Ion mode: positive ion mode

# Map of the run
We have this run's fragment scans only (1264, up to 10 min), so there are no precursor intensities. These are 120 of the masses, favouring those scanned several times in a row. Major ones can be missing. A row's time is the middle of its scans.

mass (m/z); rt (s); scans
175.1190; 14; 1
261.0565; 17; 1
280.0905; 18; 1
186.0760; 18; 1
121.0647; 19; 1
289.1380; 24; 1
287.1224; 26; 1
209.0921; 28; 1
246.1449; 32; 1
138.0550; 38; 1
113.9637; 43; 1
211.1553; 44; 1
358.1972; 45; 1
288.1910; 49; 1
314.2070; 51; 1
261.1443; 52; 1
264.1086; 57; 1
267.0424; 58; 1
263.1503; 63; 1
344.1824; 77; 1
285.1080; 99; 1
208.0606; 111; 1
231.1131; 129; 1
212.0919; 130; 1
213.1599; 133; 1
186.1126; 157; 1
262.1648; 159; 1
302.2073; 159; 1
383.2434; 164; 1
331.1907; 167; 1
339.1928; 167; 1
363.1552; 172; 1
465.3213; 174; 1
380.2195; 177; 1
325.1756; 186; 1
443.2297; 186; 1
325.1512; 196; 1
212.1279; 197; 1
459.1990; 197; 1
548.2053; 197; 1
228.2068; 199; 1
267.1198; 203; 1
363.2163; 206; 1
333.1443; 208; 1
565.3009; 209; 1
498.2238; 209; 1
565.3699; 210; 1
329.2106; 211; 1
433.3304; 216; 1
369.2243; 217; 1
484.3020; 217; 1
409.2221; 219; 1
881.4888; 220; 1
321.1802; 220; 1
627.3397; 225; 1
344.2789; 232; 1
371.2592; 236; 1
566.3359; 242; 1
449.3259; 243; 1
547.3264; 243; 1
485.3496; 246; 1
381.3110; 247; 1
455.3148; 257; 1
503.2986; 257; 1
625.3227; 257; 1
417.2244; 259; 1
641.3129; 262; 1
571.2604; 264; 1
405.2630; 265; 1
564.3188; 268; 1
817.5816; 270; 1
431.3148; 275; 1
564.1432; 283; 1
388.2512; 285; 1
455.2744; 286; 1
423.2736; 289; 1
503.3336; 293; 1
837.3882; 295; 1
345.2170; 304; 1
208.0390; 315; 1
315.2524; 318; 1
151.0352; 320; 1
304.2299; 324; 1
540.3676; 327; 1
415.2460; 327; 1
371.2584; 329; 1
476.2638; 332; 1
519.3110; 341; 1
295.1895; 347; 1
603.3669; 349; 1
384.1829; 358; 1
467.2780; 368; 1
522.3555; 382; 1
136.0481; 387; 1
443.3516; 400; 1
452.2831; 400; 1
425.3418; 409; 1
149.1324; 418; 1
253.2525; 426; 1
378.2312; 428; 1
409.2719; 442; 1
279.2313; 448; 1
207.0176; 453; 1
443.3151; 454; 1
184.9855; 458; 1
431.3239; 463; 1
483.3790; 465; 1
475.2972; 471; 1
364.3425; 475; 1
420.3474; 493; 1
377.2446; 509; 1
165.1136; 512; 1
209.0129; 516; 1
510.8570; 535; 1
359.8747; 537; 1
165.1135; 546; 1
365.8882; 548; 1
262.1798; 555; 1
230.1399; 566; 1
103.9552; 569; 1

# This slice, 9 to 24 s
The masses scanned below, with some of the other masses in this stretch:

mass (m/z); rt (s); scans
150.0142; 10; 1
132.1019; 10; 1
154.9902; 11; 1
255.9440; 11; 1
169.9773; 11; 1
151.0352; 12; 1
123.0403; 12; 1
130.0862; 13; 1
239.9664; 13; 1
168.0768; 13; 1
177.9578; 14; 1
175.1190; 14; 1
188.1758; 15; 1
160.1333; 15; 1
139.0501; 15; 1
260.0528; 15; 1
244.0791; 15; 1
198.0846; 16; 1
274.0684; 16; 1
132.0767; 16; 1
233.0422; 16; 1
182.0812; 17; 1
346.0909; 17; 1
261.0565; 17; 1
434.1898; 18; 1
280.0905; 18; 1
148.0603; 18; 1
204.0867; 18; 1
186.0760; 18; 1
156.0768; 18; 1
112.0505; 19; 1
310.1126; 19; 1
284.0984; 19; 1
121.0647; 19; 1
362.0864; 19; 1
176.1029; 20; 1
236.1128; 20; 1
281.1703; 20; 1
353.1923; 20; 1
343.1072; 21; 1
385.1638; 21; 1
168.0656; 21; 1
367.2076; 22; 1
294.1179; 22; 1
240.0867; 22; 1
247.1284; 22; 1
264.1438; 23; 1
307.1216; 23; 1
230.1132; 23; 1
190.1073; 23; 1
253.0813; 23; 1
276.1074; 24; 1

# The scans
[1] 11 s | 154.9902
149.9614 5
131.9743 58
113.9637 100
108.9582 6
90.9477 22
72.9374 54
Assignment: Likely inorganic or metal-containing ion.

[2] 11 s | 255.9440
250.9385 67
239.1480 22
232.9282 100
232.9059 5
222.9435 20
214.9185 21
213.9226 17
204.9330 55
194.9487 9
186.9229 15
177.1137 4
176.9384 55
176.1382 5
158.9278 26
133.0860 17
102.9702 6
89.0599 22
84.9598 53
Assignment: Likely inorganic or metal-containing ion.

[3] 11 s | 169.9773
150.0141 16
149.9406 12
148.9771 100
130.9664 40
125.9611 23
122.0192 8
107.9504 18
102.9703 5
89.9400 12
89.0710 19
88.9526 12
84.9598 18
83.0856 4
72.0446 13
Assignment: Likely inorganic or metal-containing ion.

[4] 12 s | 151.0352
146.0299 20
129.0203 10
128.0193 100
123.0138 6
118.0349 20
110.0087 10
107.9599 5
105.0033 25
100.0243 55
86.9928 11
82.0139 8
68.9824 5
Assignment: Likely magnesium adduct ion: MgC5H7N2O2+.

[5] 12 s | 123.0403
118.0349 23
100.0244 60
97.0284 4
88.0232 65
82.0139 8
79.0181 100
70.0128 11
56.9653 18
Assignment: Likely magnesium adduct ion: MgC4H7N2O+. A better scan would help confirm this.

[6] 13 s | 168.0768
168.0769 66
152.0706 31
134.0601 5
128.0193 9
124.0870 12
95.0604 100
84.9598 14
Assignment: [M+H]+ of C7H9N3O2, probably Spinacine, O=C(O)C1Cc2[nH]cnc2CN1.
Candidates for C7H9N3O2 [M+H]+, with the chance of each:
Spinacine, O=C(O)C1Cc2[nH]cnc2CN1: 86%
other: 14%
Fragment ions:
m/z 168.0769 C7H10N3O2+ (precursor)
m/z 124.0870 C6H10N3+ loss of CO2
m/z 95.0604 C5H7N2+ loss of C2H3NO2

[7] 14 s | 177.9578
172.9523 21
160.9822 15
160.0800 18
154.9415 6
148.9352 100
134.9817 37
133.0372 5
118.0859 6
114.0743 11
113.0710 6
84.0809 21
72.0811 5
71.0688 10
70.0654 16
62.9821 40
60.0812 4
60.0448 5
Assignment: Likely inorganic or metal-containing ion. A better scan would help confirm this.

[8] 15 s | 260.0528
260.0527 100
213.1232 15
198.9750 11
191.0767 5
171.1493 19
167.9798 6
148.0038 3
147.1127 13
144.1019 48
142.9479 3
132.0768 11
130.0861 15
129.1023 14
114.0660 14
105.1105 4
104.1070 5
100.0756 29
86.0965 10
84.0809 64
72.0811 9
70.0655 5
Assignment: Tentative composition C8H15KNO6+. Another ion of the same compound would help confirm this.
Fragment ions:
m/z 260.0527 C8H15KNO6+ (precursor)
m/z 130.0861 C6H12NO2+
m/z 104.1070 C5H14NO+
m/z 100.0756 C5H10NO+
m/z 86.0965 C5H12N+
m/z 84.0809 C5H10N+
m/z 72.0811 C4H10N+
m/z 70.0655 C4H8N+

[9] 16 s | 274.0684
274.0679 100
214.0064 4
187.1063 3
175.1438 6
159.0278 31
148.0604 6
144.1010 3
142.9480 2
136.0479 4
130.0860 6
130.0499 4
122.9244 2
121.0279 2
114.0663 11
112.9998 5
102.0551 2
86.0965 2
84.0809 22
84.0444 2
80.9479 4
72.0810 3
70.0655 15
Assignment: Small ions: 130.0499 C5H8NO3+, 114.0663 C4H8N3O+, 102.0551 C4H8NO2+, 86.0965 C5H12N+, 84.0809 C5H10N+, 84.0444 C4H6NO+, 72.0810 C4H10N+, 70.0655 C4H8N+.

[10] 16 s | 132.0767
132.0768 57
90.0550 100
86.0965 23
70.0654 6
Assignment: [M+H]+ of C4H9N3O2, probably Creatine, CN(CC(=O)O)C(=N)N.
Candidates for C4H9N3O2 [M+H]+, with the chance of each:
Creatine, CN(CC(=O)O)C(=N)N: 89%
other: 11%
Fragment ions:
m/z 132.0768 C4H10N3O2+ (precursor)
m/z 90.0550 C3H8NO2+ loss of CH2N2

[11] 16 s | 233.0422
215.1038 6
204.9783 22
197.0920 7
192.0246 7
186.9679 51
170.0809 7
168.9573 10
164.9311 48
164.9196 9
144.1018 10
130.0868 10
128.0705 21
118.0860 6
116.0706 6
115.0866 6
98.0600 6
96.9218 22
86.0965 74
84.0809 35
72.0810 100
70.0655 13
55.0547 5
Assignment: Small ions: 116.0706 C5H10NO2+, 98.0600 C5H8NO+, 84.0809 C5H10N+, 72.0810 C4H10N+, 70.0655 C4H8N+, 55.0547 C4H7+.

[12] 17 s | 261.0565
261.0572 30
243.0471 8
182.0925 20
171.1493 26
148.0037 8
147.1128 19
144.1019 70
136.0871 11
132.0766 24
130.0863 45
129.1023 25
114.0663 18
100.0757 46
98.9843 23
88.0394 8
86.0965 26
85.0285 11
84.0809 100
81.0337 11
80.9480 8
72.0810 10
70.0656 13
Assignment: Small ions: 85.0285 C4H5O2+, 81.0337 C5H5O+.

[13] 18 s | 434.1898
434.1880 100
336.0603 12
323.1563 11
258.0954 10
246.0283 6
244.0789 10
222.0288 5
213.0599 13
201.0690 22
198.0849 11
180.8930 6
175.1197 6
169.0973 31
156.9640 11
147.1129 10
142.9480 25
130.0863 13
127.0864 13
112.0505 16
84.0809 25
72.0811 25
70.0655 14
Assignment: Tentative composition C17H32N5O4S2+. A better scan would help confirm this.
Fragment ions:
m/z 434.1880 C17H32N5O4S2+ (precursor)
m/z 323.1563 C12H27N4O2S2+
m/z 246.0283 C6H8N5O4S+
m/z 201.0690 C8H13N2O2S+
m/z 175.1197 C6H15N4O2+
m/z 169.0973 C8H13N2O2+
m/z 147.1129 C6H15N2O2+
m/z 130.0863 C6H12NO2+
m/z 127.0864 C6H11N2O+
m/z 112.0505 C4H6N3O+
m/z 84.0809 C5H10N+
m/z 72.0811 C4H10N+
m/z 70.0655 C4H8N+

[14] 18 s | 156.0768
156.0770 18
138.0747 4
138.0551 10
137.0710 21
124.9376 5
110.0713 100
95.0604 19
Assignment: [M+H]+ of C6H9N3O2, probably histidine, NC(Cc1c[nH]cn1)C(=O)O. Class: Carboxylic acids and derivatives.
Candidates for C6H9N3O2 [M+H]+, with the chance of each:
histidine, NC(Cc1c[nH]cn1)C(=O)O: 83%
other: 17%
Fragment ions:
m/z 156.0770 C6H10N3O2+ (precursor)
m/z 110.0713 C5H8N3+ histidine immonium
m/z 95.0604 C5H7N2+ loss of CH3NO2

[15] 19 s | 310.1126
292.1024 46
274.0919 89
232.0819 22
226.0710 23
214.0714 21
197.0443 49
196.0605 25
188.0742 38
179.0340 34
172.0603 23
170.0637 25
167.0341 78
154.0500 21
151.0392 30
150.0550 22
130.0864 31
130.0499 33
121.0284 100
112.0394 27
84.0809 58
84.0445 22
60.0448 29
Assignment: [M+H]+ of C11H19NO9; best candidate, uncertain: N-acetylneuraminate, CC(=O)NC1C(O)CC(O)(C(=O)O)OC1C(O)C(O)CO.
Candidates for C11H19NO9 [M+H]+, with the chance of each:
N-acetylneuraminate, CC(=O)NC1C(O)CC(O)(C(=O)O)OC1C(O)C(O)CO: 65%
Aceneuramic acid, CC(=O)NC(C(O)CC(=O)C(=O)O)C(O)C(O)C(O)CO: 6%
other: 29%
Fragment ions:
m/z 292.1024 C11H18NO8+ loss of H2O
m/z 274.0919 C11H16NO7+ loss of 2 H2O
m/z 232.0819 C9H14NO6+ loss of C2H6O3
m/z 226.0710 C10H12NO5+
m/z 214.0714 C9H12NO5+
m/z 197.0443 C9H9O5+
m/z 196.0605 C9H10NO4+
m/z 179.0340 C9H7O4+
m/z 172.0603 C7H10NO4+
m/z 167.0341 C8H7O4+
m/z 154.0500 C7H8NO3+
m/z 151.0392 C8H7O3+
m/z 150.0550 C8H8NO2+
m/z 130.0864 C6H12NO2+
m/z 130.0499 C5H8NO3+
m/z 121.0284 C7H5O2+
m/z 112.0394 C5H6NO2+
m/z 84.0809 C5H10N+
m/z 84.0445 C4H6NO+
m/z 60.0448 C2H6NO+

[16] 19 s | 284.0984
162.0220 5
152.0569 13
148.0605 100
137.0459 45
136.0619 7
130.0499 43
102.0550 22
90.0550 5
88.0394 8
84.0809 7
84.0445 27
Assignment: Likely formula C10H13N5O5 ([M+H]+, ion C10H14N5O5+). A better scan would help confirm this.
Candidates for C10H13N5O5 [M+H]+, with the chance of each:
Crotonoside, Nc1nc(O)nc2c1ncn2C1OC(CO)C(O)C1O: 10%
Guanosine, Nc1nc2c(ncn2C2OC(CO)C(O)C2O)c(=O)[nH]1: 4%
7-beta-Ribofuranosylguanine, Nc1nc2ncn(C3OC(CO)C(O)C3O)c2c(=O)[nH]1: 4%
other: 82%
Fragment ions:
m/z 152.0569 C5H6N5O+
m/z 148.0605 C5H10NO4+
m/z 137.0459 C5H5N4O+
m/z 136.0619 C5H6N5+
m/z 130.0499 C5H8NO3+
m/z 102.0550 C4H8NO2+
m/z 90.0550 C3H8NO2+
m/z 88.0394 C3H6NO2+
m/z 84.0809 C5H10N+
m/z 84.0445 C4H6NO+

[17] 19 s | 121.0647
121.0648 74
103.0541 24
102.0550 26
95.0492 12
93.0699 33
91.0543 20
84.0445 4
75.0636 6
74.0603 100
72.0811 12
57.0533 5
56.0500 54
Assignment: Ion formula C8H9O+; adduct and structure open. Some main peaks are unassigned, so the spectrum may be mixed.

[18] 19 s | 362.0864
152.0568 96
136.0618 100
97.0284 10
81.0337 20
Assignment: Tentative composition C11H17N5O7P+. Class: Purine nucleotides.
Fragment ions:
m/z 152.0568 C5H6N5O+
m/z 136.0618 C5H6N5+
m/z 97.0284 C5H5O2+
m/z 81.0337 C5H5O+

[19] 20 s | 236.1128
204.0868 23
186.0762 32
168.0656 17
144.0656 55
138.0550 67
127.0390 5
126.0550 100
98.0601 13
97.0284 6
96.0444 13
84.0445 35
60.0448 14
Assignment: [M+H]+ of C9H17NO6; probably Methyl 2-acetamido-2-deoxy-glucopyranoside, COC1OC(CO)C(O)C(O)C1NC(C)=O or a near isomer. Class: Organooxygen compounds.
Candidates for C9H17NO6 [M+H]+, with the chance of each:
Methyl 2-acetamido-2-deoxy-glucopyranoside, COC1OC(CO)C(O)C(O)C1NC(C)=O: 30%
COC1OC(CO)C(O)C(NC(C)=O)C1O: 4%
COC1OC(C(O)CO)C(O)C1NC(C)=O: 3%
other: 63%
Fragment ions:
m/z 204.0868 C8H14NO5+ loss of CH4O
m/z 186.0762 C8H12NO4+
m/z 168.0656 C8H10NO3+
m/z 144.0656 C6H10NO3+ loss of C3H8O3
m/z 138.0550 C7H8NO2+
m/z 127.0390 C6H7O3+
m/z 126.0550 C6H8NO2+
m/z 98.0601 C5H8NO+
m/z 97.0284 C5H5O2+
m/z 96.0444 C5H6NO+
m/z 84.0445 C4H6NO+
m/z 60.0448 C2H6NO+

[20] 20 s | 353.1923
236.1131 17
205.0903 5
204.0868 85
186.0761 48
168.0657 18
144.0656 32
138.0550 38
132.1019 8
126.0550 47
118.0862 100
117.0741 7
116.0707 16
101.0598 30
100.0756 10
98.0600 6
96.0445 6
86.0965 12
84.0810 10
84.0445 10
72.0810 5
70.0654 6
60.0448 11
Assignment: Small ions: 144.0656 C6H10NO3+, 138.0550 C7H8NO2+, 132.1019 C6H14NO2+, 126.0550 C6H8NO2+, 118.0862 C5H12NO2+, 116.0707 C5H10NO2+, 101.0598 C5H9O2+, 100.0756 C5H10NO+, 98.0600 C5H8NO+, 96.0445 C5H6NO+, 86.0965 C5H12N+, 84.0810 C5H10N+, 84.0445 C4H6NO+, 72.0810 C4H10N+, 70.0654 C4H8N+, 60.0448 C2H6NO+. Ranked ion formulas (unconfirmed): C14H29N2O8+ 0.37.

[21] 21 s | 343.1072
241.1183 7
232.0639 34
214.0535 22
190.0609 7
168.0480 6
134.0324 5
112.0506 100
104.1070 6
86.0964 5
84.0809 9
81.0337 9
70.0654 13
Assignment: Likely formula C13H18N4O5S ([M+H]+, ion C13H19N4O5S+).
Candidates for C13H18N4O5S [M+H]+, with the chance of each:
Nc1ccn(C2OC(CSCCC(N)C(=O)O)=CC2O)c(=O)n1: 44%
other: 56%
Fragment ions:
m/z 241.1183 C11H17N2O4+
m/z 232.0639 C9H14NO4S+
m/z 214.0535 C9H12NO3S+
m/z 190.0609 C9H8N3O2+
m/z 168.0480 C8H10NOS+
m/z 112.0506 C4H6N3O+
m/z 104.1070 C5H14NO+
m/z 86.0964 C5H12N+
m/z 84.0809 C5H10N+
m/z 81.0337 C5H5O+
m/z 70.0654 C4H8N+

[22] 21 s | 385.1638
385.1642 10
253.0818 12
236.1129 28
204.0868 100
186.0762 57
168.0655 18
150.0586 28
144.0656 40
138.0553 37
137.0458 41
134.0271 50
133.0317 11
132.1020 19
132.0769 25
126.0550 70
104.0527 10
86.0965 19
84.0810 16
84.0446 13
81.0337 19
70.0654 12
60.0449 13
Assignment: Small ions: 144.0656 C6H10NO3+, 138.0553 C7H8NO2+, 137.0458 C5H5N4O+, 132.1020 C6H14NO2+, 126.0550 C6H8NO2+, 86.0965 C5H12N+, 84.0810 C5H10N+, 84.0446 C4H6NO+, 81.0337 C5H5O+, 70.0654 C4H8N+, 60.0449 C2H6NO+.

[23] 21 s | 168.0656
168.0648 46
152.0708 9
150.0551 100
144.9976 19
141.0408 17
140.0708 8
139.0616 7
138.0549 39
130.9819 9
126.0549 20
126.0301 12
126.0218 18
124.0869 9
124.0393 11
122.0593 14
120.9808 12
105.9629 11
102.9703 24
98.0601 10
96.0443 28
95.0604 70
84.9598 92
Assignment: Ion formula C8H10NO3+; adduct and structure open. May be an in-source fragment.

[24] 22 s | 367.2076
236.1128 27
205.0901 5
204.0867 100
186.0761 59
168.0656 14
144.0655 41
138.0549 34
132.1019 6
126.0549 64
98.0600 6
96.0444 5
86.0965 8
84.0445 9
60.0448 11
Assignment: Small ions: 144.0655 C6H10NO3+, 138.0549 C7H8NO2+, 132.1019 C6H14NO2+, 126.0549 C6H8NO2+, 98.0600 C5H8NO+, 96.0444 C5H6NO+, 86.0965 C5H12N+, 84.0445 C4H6NO+, 60.0448 C2H6NO+. Ranked ion formulas (unconfirmed): C15H31N2O8+ 0.32.

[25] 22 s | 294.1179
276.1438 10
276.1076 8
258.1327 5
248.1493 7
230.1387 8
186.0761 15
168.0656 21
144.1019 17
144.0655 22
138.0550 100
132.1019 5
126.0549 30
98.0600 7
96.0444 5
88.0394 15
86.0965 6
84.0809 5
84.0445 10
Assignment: [M+H]+ of C11H19NO8; best candidate, uncertain: N-Acetylmuramic Acid, CC(=O)NC1C(O)OC(CO)C(O)C1OC(C)C(=O)O.
Candidates for C11H19NO8 [M+H]+, with the chance of each:
N-Acetylmuramic Acid, CC(=O)NC1C(O)OC(CO)C(O)C1OC(C)C(=O)O: 69%
other: 31%
Fragment ions:
m/z 276.1076 C11H18NO7+ loss of H2O
m/z 186.0761 C8H12NO4+
m/z 168.0656 C8H10NO3+
m/z 144.1019 C7H14NO2+
m/z 144.0655 C6H10NO3+
m/z 138.0550 C7H8NO2+
m/z 132.1019 C6H14NO2+
m/z 126.0549 C6H8NO2+
m/z 98.0600 C5H8NO+
m/z 96.0444 C5H6NO+
m/z 88.0394 C3H6NO2+
m/z 86.0965 C5H12N+
m/z 84.0809 C5H10N+
m/z 84.0445 C4H6NO+

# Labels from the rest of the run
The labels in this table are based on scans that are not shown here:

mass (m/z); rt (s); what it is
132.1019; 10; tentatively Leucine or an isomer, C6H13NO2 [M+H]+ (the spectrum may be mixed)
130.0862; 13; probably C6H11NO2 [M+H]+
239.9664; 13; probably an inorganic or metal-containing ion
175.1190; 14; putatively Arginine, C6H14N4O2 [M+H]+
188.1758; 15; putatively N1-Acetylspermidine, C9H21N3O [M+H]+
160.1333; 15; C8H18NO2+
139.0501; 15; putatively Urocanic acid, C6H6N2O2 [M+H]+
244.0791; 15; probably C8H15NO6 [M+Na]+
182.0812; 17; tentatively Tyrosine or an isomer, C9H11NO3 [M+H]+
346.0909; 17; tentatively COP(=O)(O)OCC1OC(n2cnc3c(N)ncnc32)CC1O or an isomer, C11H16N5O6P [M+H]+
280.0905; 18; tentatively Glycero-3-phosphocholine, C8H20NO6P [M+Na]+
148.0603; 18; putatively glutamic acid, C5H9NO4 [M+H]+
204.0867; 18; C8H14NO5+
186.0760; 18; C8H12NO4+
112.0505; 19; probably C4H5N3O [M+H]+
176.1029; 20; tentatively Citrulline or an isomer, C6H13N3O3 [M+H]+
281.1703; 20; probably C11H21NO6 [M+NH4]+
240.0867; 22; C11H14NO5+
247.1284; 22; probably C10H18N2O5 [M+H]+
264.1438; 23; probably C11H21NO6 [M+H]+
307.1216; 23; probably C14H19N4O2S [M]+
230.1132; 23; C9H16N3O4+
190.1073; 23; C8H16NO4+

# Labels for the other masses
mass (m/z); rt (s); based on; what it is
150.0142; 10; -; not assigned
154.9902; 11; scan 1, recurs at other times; probably an inorganic or metal-containing ion (perhaps background, or a peak's tail)
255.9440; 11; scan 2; probably an inorganic or metal-containing ion
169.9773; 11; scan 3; probably an inorganic or metal-containing ion
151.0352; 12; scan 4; probably a magnesium adduct ion
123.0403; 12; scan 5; probably a magnesium adduct ion
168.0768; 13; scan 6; likely Spinacine, C7H9N3O2 [M+H]+
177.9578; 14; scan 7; probably an inorganic or metal-containing ion
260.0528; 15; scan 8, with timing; probably [M+K]+ of the molecule that gives 244.0791 (C8H15NO6)
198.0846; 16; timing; probably [M+Na]+ of the molecule that gives 176.1029 (tentatively Citrulline or an isomer)
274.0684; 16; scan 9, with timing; probably [M+K]+ of the molecule that gives 236.1128 (likely Methyl 2-acetamido-2-deoxy-glucopyranoside or an isomer)
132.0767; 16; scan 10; likely Creatine, C4H9N3O2 [M+H]+
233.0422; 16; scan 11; not assigned
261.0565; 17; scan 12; not assigned
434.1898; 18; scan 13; tentatively C17H32N5O4S2+
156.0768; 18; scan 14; likely histidine, C6H9N3O2 [M+H]+
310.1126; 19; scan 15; tentatively N-acetylneuraminate, C11H19NO9 [M+H]+
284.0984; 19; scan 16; probably C10H13N5O5 [M+H]+
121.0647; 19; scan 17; probably C8H9O+ (the spectrum may be mixed)
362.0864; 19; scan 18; tentatively C11H17N5O7P+
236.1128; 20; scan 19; likely Methyl 2-acetamido-2-deoxy-glucopyranoside or an isomer, C9H17NO6 [M+H]+
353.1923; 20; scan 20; not assigned
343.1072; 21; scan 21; probably C13H18N4O5S [M+H]+
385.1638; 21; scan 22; not assigned
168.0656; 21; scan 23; probably C8H10NO3+
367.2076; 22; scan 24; not assigned
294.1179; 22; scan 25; tentatively N-Acetylmuramic Acid, C11H19NO8 [M+H]+
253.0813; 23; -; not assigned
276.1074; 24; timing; probably [M+H-H2O]+ of the molecule that gives 294.1179 (tentatively N-Acetylmuramic Acid)

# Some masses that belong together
- At 15 s, 2 masses probably come from one molecule, C8H15NO6: 244.0791 [M+Na]+ and 260.0528 [M+K]+.
- At 20 s, 2 masses probably come from one molecule, tentatively Citrulline or an isomer (C6H13N3O3): 176.1029 [M+H]+ and 198.0846 [M+Na]+.
- At 20 s, 2 masses probably come from one molecule, likely Methyl 2-acetamido-2-deoxy-glucopyranoside or an isomer (C9H17NO6): 236.1128 [M+H]+ and 274.0684 [M+K]+.
- At 22 s, 2 masses probably come from one molecule, tentatively N-Acetylmuramic Acid (C11H19NO8): 294.1179 [M+H]+ and 276.1074 [M+H-H2O]+.